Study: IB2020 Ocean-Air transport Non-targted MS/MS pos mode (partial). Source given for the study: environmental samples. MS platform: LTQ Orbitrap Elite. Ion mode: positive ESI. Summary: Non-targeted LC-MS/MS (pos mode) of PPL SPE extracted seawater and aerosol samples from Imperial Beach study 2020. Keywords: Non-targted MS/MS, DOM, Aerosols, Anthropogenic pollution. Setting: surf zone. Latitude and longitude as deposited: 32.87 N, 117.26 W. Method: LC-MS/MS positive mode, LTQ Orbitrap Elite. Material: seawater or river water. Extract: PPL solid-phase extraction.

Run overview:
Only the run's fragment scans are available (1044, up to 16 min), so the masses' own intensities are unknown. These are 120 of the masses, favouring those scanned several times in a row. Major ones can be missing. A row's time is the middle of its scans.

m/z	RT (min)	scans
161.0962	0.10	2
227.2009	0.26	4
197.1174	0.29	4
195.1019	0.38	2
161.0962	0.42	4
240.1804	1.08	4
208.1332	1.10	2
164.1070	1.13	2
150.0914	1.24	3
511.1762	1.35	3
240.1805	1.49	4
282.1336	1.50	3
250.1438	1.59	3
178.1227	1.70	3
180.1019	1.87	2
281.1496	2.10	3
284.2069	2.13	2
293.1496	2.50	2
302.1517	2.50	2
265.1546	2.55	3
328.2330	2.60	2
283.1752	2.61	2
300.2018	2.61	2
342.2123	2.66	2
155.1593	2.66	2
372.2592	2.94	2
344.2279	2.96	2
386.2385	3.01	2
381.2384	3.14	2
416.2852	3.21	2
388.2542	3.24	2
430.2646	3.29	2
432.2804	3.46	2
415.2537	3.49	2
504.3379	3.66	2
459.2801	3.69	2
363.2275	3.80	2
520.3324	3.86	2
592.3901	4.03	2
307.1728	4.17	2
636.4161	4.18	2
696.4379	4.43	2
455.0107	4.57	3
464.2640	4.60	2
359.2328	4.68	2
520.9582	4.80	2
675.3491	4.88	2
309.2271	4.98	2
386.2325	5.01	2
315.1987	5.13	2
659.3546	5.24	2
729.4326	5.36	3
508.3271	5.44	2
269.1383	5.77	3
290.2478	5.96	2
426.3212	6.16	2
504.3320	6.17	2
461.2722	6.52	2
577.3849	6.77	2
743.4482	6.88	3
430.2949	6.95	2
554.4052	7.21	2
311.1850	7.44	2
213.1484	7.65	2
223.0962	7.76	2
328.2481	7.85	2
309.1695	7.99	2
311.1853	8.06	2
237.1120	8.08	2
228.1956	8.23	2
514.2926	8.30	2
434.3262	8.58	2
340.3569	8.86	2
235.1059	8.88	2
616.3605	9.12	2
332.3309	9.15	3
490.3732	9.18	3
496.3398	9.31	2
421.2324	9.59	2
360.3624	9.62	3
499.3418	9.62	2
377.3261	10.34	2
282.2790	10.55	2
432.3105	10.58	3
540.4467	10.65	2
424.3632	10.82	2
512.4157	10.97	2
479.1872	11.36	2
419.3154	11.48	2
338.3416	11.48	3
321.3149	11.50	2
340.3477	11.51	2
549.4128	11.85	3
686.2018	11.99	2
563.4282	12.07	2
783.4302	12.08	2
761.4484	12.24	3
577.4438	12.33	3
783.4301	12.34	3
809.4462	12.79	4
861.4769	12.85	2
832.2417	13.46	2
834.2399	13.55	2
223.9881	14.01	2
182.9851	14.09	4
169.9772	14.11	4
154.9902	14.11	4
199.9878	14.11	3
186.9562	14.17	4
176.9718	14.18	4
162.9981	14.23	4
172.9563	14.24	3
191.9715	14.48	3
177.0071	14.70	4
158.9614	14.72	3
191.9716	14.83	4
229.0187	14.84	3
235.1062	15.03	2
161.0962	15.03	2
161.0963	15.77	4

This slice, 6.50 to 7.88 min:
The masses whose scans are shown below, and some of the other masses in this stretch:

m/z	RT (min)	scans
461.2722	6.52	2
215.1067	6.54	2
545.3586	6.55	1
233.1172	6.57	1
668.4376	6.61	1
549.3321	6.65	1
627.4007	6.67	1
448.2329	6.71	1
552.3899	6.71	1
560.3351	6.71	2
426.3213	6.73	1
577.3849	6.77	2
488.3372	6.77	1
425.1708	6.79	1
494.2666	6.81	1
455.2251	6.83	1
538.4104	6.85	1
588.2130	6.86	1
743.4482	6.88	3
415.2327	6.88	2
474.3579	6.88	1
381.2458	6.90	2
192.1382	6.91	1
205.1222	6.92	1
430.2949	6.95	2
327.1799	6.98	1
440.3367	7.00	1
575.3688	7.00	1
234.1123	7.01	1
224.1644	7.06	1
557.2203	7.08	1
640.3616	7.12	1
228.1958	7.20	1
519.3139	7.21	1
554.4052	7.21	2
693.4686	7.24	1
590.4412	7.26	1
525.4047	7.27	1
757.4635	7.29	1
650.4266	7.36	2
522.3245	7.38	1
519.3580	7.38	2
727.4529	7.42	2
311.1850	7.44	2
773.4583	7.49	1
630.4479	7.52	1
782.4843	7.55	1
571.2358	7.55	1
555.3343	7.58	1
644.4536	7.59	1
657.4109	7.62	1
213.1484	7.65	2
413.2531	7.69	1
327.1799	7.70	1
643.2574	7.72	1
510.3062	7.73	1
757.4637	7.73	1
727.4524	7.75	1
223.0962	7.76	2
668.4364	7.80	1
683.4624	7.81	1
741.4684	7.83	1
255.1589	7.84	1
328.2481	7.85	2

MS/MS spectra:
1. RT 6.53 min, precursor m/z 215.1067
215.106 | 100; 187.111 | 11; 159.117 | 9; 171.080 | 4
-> Ion formula C14H15O2+; adduct and structure open. (p = 0.99).
Peaks: 159.117: C12H15+ (C2O2 lost); 171.080: C12H11O+ (C2H4O lost); 187.111: C13H15O+ (CO lost); 215.106: C14H15O2+ precursor

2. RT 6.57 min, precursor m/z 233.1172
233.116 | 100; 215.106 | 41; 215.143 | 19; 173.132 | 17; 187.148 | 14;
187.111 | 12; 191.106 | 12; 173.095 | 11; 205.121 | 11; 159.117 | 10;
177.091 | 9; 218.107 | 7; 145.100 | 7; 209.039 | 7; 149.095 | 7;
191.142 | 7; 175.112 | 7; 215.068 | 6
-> Ion formula C14H17O3+; adduct and structure open. (p = 1.00).
Peaks: 145.100: C11H13+ (C3H4O3 lost); 149.095: C10H13O+ (C4H4O2 lost); 159.117: C12H15+ (C2H2O3 lost); 173.095: C12H13O+ (C2H4O2 lost); 175.112: C12H15O+ (C2H2O2 lost); 177.091: C11H13O2+ (C3H4O lost); 187.111: C13H15O+ (CH2O2 lost); 191.106: C12H15O2+ (C2H2O lost); 205.121: C13H17O2+ (CO lost); 215.106: C14H15O2+ (H2O lost); 233.116: C14H17O3+ precursor

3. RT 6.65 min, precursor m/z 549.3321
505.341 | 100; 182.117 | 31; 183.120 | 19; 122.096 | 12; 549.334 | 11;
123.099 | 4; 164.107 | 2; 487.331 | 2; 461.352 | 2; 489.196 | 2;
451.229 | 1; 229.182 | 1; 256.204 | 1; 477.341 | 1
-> Precursor loses CO2 to 505.341. Low-mass fragments fit 122.096 C8H12N+. Ranked ion formulas (unconfirmed): C33H45N2O5+ 0.48.

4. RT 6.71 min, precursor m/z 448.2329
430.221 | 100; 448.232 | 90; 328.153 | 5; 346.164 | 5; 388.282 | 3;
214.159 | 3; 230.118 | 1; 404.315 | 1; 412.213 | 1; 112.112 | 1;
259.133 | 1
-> C24H34NO7+; most likely C24H33NO7 as [M+H]+. No structure assigned. (p = 0.85).
Peaks: 328.153: C19H22NO4+; 346.164: C19H24NO5+; 430.221: C24H32NO6+ (H2O lost); 448.232: C24H34NO7+ precursor

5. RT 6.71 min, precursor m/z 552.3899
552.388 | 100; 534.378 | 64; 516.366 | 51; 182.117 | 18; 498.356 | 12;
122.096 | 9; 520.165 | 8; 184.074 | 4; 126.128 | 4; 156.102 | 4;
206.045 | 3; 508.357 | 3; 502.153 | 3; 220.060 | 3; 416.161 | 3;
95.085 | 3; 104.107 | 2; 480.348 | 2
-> Ion formula C31H54NO7+; adduct and structure open. (p = 0.99).
Peaks: 95.085: C7H11+; 122.096: C8H12N+; 126.128: C8H16N+; 156.102: C8H14NO2+; 182.117: C10H16NO2+; 206.045: C10H8NO4+; 220.060: C11H10NO4+; 498.356: C31H48NO4+ (3 H2O lost); 516.366: C31H50NO5+ (2 H2O lost); 534.378: C31H52NO6+ (H2O lost); 552.388: C31H54NO7+ precursor

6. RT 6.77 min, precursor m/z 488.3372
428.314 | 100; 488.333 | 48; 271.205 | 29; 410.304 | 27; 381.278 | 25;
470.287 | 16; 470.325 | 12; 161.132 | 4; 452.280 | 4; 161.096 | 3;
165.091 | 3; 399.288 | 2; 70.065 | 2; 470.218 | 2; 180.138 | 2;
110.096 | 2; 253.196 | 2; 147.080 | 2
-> Ion formula C29H46NO5+; adduct and structure open. (p = 1.00). Likely class: Steroids and steroid derivatives.
Peaks: 161.132: C12H17+; 271.205: C19H27O+; 381.278: C26H37O2+; 410.304: C27H40NO2+ (C2H6O3 lost); 428.314: C27H42NO3+ (C2H4O2 lost); 470.325: C29H44NO4+ (H2O lost); 488.333: C29H46NO5+ precursor

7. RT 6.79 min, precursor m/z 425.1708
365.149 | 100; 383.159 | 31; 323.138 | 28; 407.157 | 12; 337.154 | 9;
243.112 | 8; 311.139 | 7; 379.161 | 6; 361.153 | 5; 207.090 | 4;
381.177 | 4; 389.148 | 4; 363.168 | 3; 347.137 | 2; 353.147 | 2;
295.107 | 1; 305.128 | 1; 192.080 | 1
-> Formula C23H24N2O6 ([M+H]+), rings plus double bonds: 13. No structure assigned.
Peaks: 207.090: C14H11N2+; 243.112: C14H15N2O2+; 311.139: C18H19N2O3+; 323.138: C19H19N2O3+; 337.154: C20H21N2O3+ (C3H4O3 lost); 361.153: C22H21N2O3+ (CH2O2 + H2O lost); 365.149: C21H21N2O4+ (C2H4O2 lost); 383.159: C21H23N2O5+ (C2H2O lost)

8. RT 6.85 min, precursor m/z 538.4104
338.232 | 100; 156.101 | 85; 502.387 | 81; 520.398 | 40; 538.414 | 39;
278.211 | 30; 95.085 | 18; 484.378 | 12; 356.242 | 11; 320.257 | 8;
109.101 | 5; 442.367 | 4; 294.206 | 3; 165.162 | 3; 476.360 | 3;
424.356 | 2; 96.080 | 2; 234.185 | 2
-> C31H56NO6+; most likely C31H55NO6 as [M+H]+. No structure assigned. (p = 0.80).
Peaks: 95.085: C7H11+; 109.101: C8H13+; 156.101: C8H14NO2+; 278.211: C17H28NO2+; 320.257: C20H34NO2+; 338.232: C19H32NO4+; 356.242: C19H34NO5+; 484.378: C31H50NO3+ (3 H2O lost); 502.387: C31H52NO4+ (2 H2O lost); 520.398: C31H54NO5+ (H2O lost); 538.414: C31H56NO6+ precursor

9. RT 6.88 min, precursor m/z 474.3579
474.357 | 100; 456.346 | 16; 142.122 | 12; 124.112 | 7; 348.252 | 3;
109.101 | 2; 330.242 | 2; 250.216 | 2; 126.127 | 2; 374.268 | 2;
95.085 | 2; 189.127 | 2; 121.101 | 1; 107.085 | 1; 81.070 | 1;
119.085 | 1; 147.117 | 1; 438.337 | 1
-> Ion formula C29H48NO4+; adduct and structure open. (p = 1.00).
Peaks: 81.070: C6H9+; 95.085: C7H11+; 107.085: C8H11+; 109.101: C8H13+; 119.085: C9H11+; 121.101: C9H13+; 124.112: C8H14N+; 126.127: C8H16N+; 142.122: C8H16NO+; 147.117: C11H15+; 189.127: C13H17O+; 250.216: C16H28NO+; 330.242: C21H32NO2+; 348.252: C21H34NO3+; 374.268: C23H36NO3+; 456.346: C29H46NO3+ (H2O lost); 474.357: C29H48NO4+ precursor

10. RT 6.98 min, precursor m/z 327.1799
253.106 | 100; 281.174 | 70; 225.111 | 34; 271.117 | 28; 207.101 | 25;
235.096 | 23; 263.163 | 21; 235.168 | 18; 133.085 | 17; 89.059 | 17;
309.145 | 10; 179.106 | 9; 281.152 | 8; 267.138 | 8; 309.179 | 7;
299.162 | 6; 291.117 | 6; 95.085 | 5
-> Ion formula probably C17H27O6+. (p = 0.88).
Peaks: 89.059: C4H9O2+; 95.085: C7H11+; 133.085: C6H13O3+; 179.106: C11H15O2+; 207.101: C12H15O3+; 225.111: C12H17O4+; 235.168: C15H23O2+ (C2H4O4 lost); 253.106: C13H17O5+ (C4H10O lost); 263.163: C16H23O3+ (CH2O2 + H2O lost); 271.117: C13H19O6+ (C4H8 lost); 281.174: C16H25O4+ (CH2O2 lost)

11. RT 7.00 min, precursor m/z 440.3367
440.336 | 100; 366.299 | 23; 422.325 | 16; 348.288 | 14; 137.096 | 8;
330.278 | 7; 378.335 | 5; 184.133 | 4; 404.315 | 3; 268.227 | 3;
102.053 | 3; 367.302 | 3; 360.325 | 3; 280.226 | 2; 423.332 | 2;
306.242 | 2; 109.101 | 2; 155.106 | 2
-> Ion formula C25H46NO5+; adduct and structure open. (p = 0.97).
Peaks: 109.101: C8H13+; 137.096: C9H13O+; 155.106: C9H15O2+; 184.133: C10H18NO2+; 268.227: C16H30NO2+; 280.226: C17H30NO2+; 306.242: C19H32NO2+; 330.278: C22H36NO+; 348.288: C22H38NO2+ (C3H8O3 lost); 360.325: C24H42NO+ (CH4O4 lost); 366.299: C22H40NO3+ (C3H6O2 lost); 378.335: C24H44NO2+ (CH2O3 lost); 404.315: C25H42NO3+ (2 H2O lost); 422.325: C25H44NO4+ (H2O lost); 440.336: C25H46NO5+ precursor

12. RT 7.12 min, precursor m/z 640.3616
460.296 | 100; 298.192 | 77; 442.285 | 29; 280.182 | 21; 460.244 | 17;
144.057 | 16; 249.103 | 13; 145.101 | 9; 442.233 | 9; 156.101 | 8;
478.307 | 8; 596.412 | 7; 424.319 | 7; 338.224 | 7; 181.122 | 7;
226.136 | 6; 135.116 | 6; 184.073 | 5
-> Precursor loses C6H12O6 to 460.296. Low-mass fragments fit 156.101 C8H14NO2+, 145.101 C11H13+, 135.116 C10H15+. Ranked ion formulas (unconfirmed): C33H55NO9P+ 0.22.

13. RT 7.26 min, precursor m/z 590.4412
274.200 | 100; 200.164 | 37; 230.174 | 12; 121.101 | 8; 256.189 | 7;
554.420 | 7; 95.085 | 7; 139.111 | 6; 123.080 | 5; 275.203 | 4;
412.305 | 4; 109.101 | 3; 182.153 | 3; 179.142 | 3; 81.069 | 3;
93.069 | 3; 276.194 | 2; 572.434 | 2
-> Ion formula probably C35H60NO6+. (p = 0.84).
Peaks: 95.085: C7H11+; 121.101: C9H13+; 123.080: C8H11O+; 139.111: C9H15O+; 200.164: C11H22NO2+; 230.174: C12H24NO3+; 256.189: C14H26NO3+; 274.200: C14H28NO4+; 412.305: C23H42NO5+; 554.420: C35H56NO4+ (2 H2O lost)

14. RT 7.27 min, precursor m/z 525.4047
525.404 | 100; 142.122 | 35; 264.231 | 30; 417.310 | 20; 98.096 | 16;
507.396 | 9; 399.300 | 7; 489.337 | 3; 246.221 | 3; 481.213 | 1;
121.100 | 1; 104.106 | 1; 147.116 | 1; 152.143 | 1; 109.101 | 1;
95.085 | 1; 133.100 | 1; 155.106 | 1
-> Ion formula probably C33H53N2O3+. (p = 0.83).
Peaks: 98.096: C6H12N+; 142.122: C8H16NO+; 246.221: C17H28N+; 264.231: C17H30NO+; 399.300: C25H39N2O2+; 417.310: C25H41N2O3+; 525.404: C33H53N2O3+ precursor

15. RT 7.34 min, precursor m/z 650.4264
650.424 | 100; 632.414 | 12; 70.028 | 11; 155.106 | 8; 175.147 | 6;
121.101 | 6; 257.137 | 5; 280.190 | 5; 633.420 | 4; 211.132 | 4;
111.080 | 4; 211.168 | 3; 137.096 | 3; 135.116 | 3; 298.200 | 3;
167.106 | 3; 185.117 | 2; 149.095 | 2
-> Ion formula probably C36H60NO9+. (p = 0.61).
Peaks: 70.028: C3H4NO+; 111.080: C7H11O+; 121.101: C9H13+; 135.116: C10H15+; 137.096: C9H13O+; 149.095: C10H13O+; 155.106: C9H15O2+; 167.106: C10H15O2+; 175.147: C13H19+; 185.117: C10H17O3+; 211.132: C12H19O3+; 211.168: C13H23O2+; 257.137: C13H21O5+; 280.190: C16H26NO3+; 298.200: C16H28NO4+; 632.414: C36H58NO8+ (H2O lost); 633.420: C36H59NO8+•; 650.424: C36H60NO9+ precursor

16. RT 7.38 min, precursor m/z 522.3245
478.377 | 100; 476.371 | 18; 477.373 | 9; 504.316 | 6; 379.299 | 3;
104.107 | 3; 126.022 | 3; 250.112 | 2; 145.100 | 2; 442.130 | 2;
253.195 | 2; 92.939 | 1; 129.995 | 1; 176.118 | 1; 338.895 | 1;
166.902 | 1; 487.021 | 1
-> Ion formula C29H48NO5S+; adduct and structure open. A better scan would help confirm this. Much of the strong signal is not assigned to this ion.

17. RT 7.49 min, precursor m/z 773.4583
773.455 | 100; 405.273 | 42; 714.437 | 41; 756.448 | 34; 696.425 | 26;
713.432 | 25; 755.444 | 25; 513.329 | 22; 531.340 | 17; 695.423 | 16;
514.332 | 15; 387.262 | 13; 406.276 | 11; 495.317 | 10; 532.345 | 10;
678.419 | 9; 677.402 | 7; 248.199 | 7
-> Precursor loses H2O to 755.444.

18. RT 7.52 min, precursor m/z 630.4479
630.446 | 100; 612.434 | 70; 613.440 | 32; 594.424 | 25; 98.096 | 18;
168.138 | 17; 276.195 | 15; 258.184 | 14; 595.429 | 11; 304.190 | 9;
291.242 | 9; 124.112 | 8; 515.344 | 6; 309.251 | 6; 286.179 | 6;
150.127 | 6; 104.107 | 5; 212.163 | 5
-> Ion formula C36H60N3O6+; adduct and structure open. (p = 0.93).
Peaks: 98.096: C6H12N+; 104.107: C5H14NO+; 124.112: C8H14N+; 150.127: C10H16N+; 168.138: C10H18NO+; 212.163: C12H22NO2+; 258.184: C17H24NO+; 276.195: C17H26NO2+; 286.179: C18H24NO2+; 291.242: C18H31N2O+; 304.190: C18H26NO3+; 515.344: C30H47N2O5+; 594.424: C36H56N3O4+ (2 H2O lost); 612.434: C36H58N3O5+ (H2O lost); 630.446: C36H60N3O6+ precursor

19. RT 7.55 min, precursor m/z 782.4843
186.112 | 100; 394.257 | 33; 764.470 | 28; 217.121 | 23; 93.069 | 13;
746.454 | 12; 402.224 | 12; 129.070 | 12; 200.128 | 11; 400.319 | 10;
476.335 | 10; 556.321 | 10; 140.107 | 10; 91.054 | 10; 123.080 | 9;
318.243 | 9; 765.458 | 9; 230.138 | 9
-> Precursor loses H2O to 764.470. Low-mass fragments fit 140.107 C8H14NO+, 129.070 C10H9+, 123.080 C8H11O+, 93.069 C7H9+, 91.054 C7H7+.

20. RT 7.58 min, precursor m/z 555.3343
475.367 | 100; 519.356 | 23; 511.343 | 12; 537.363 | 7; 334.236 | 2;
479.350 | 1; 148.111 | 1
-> Precursor loses HCl to 519.356, CO2 to 511.343. Ranked ion formulas (unconfirmed): C33H48ClN2O3+ 0.09.

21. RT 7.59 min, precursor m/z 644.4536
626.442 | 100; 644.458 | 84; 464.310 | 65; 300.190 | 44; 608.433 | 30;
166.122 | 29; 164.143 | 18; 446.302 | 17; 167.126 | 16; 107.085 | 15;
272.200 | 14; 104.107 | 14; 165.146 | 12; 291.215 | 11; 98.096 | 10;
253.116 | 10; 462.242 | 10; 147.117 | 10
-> Precursor loses H2O to 626.442. Low-mass fragments fit 166.122 C10H16NO+, 164.143 C11H18N+, 147.117 C11H15+, 107.085 C8H11+, 104.107 C5H14NO+, 98.096 C6H12N+.

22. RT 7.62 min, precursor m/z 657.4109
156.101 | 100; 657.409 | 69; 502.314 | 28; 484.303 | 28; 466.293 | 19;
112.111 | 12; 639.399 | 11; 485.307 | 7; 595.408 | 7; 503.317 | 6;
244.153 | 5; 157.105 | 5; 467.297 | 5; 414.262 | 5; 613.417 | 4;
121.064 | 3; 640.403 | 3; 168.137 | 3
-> Precursor loses H2O to 639.399. Low-mass fragments fit 156.101 C8H14NO2+, 112.111 C7H14N+.

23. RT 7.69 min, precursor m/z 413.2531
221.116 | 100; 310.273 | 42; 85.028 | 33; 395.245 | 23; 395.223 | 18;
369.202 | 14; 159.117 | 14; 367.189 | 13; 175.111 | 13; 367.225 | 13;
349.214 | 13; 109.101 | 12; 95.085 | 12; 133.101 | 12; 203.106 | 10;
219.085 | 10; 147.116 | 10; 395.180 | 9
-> Ion formula probably C22H37O7+. (p = 0.87).
Ranked candidates for C22H36O7 [M+H]+: CCC1(C)CC(=O)C2(O)C(C)(O1)C(OC(C)=O)C(O)C1C(C)(C)CCC(O)C12C: 0.14; none of these: 0.86
Peaks: 85.028: C4H5O2+; 95.085: C7H11+; 109.101: C8H13+; 133.101: C10H13+; 147.116: C11H15+; 159.117: C12H15+; 175.111: C12H15O+; 203.106: C13H15O2+; 219.085: C9H15O6+; 221.116: C13H17O3+

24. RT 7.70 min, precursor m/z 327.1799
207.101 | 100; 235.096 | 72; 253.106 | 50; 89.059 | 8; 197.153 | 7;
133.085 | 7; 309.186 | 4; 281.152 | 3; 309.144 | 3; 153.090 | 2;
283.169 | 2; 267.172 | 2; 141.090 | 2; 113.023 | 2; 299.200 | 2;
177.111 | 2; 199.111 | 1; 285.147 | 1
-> C17H27O6+; most likely C17H26O6 as [M+H]+. No structure assigned. (p = 0.84).
Peaks: 89.059: C4H9O2+; 133.085: C6H13O3+; 197.153: C12H21O2+; 207.101: C12H15O3+; 253.106: C13H17O5+ (C4H10O lost)

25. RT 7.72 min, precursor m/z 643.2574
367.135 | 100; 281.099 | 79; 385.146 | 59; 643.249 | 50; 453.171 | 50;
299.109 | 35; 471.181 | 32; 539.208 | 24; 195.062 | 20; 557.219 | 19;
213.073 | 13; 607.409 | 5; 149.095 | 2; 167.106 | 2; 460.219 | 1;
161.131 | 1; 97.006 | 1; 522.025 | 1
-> Ranked ion formulas (unconfirmed): C28H44NaO15+ 0.18.

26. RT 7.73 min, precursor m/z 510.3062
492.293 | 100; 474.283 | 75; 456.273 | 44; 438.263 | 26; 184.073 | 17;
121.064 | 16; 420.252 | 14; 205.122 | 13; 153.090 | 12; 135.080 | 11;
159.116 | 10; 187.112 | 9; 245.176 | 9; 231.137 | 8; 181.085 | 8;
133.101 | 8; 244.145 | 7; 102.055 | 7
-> Ion formula C27H44NO8+; adduct and structure open. (p = 1.00).
Peaks: 102.055: C4H8NO2+; 121.064: C8H9O+; 133.101: C10H13+; 135.080: C9H11O+; 153.090: C9H13O2+; 159.116: C12H15+; 181.085: C10H13O3+; 187.112: C13H15O+; 205.122: C13H17O2+; 231.137: C15H19O2+; 420.252: C27H34NO3+; 438.263: C27H36NO4+; 456.273: C27H38NO5+ (3 H2O lost); 474.283: C27H40NO6+ (2 H2O lost); 492.293: C27H42NO7+ (H2O lost)

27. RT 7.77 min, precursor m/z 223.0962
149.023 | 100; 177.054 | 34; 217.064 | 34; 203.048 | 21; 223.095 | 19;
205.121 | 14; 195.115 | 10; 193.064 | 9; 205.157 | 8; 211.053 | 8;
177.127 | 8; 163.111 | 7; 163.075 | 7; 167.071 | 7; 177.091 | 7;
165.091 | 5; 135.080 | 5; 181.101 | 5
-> Tentatively Diethyl phthalate, CCOC(=O)c1ccccc1C(=O)OCC (C12H14O4, [M+H]+). (p = 0.63).
Ranked candidates for C12H14O4 [M+H]+: Diethyl phthalate, CCOC(=O)c1ccccc1C(=O)OCC: 0.63; none of these: 0.37
Peaks: 135.080: C9H11O+ (C3H4O3 lost); 149.023: C8H5O3+ (C4H10O lost); 163.075: C10H11O2+ (C2H4O2 lost); 165.091: C10H13O2+ (C2H2O2 lost); 167.071: C9H11O3+ (C3H4O lost); 177.054: C10H9O3+ (C2H6O lost); 177.091: C11H13O2+ (CH2O2 lost); 223.095: C12H15O4+ precursor

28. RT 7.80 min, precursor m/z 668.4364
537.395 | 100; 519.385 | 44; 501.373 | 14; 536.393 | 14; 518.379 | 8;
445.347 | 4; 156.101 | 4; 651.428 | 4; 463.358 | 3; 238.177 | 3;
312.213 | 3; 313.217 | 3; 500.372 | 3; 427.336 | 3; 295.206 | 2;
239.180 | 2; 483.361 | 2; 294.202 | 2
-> Ion formula probably C36H62NO10+. A better scan would help confirm this.

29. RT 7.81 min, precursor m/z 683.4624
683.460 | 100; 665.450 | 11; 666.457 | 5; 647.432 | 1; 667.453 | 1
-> Ion formula probably C40H63N2O7+. (p = 0.54).
Peaks: 665.450: C40H61N2O6+ (H2O lost); 666.457: C40H62N2O6+•; 683.460: C40H63N2O7+ precursor

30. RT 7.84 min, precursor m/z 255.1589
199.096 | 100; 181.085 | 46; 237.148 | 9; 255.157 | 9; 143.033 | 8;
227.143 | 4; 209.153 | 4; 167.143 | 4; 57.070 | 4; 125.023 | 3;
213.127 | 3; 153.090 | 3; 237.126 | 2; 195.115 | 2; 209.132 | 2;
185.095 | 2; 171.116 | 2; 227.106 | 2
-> C14H23O4+; most likely C14H22O4 as [M+H]+. No structure assigned. (p = 0.95).
Ranked candidates for C14H22O4 [M+H]+: dibutyl hex-3-ynedioate, CCCCOC(=O)CC#CCC(=O)OCCCC: 0.06; dibutyl 2,3-dimethylidenebutanedioate, C=C(C(=C)C(=O)OCCCC)C(=O)OCCCC: 0.05; none of these: 0.89
Peaks: 143.033: C6H7O4+; 181.085: C10H13O3+ (C4H10O lost); 199.096: C10H15O4+ (C4H8 lost); 237.148: C14H21O3+ (H2O lost); 255.157: C14H23O4+ precursor

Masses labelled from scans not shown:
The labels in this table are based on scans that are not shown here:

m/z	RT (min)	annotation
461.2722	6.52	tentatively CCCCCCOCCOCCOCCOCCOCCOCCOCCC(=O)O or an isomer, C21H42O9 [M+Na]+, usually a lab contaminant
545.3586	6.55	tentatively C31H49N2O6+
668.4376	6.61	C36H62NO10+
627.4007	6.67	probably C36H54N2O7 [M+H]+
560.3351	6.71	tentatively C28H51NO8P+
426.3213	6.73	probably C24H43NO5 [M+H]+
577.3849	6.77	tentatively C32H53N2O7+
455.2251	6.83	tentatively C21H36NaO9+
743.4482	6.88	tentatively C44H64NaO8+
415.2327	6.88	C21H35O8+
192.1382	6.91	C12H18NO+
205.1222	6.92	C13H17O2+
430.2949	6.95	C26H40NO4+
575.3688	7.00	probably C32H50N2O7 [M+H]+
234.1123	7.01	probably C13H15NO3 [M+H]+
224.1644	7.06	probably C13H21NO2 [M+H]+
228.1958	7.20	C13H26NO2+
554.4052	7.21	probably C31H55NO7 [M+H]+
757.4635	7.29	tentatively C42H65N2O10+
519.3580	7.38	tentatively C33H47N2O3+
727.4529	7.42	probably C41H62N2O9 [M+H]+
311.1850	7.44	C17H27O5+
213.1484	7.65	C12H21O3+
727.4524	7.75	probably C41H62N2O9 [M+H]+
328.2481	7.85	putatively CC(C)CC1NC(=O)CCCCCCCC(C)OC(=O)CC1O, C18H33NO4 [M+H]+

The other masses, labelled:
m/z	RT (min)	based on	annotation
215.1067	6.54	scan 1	C14H15O2+
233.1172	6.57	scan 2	C14H17O3+
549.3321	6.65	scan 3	unlabelled
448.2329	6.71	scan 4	probably C24H33NO7 [M+H]+
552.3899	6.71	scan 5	C31H54NO7+
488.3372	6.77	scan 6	C29H46NO5+
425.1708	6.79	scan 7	probably C23H24N2O6 [M+H]+
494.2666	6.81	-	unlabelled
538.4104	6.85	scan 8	probably C31H55NO6 [M+H]+
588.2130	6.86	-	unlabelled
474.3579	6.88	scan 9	C29H48NO4+
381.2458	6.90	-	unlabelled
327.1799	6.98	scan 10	tentatively C17H27O6+
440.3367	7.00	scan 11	C25H46NO5+
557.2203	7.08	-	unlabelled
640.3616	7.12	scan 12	unlabelled
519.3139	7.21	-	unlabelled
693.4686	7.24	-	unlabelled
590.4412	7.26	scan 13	tentatively C35H60NO6+
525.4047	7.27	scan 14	tentatively C33H53N2O3+
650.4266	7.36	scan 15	tentatively C36H60NO9+
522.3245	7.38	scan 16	probably C29H48NO5S+ (the spectrum may be mixed)
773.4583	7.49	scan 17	unlabelled
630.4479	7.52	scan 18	C36H60N3O6+
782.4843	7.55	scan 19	unlabelled
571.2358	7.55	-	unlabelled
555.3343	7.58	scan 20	unlabelled
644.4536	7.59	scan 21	unlabelled
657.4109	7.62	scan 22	unlabelled
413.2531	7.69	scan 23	tentatively C22H37O7+
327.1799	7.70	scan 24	probably C17H26O6 [M+H]+
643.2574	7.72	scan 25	unlabelled
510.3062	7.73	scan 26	C27H44NO8+
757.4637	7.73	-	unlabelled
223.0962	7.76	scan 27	tentatively Diethyl phthalate, C12H14O4 [M+H]+, usually a lab contaminant
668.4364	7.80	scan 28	tentatively C36H62NO10+
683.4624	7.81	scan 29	tentatively C40H63N2O7+
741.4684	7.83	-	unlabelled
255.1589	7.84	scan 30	probably C14H22O4 [M+H]+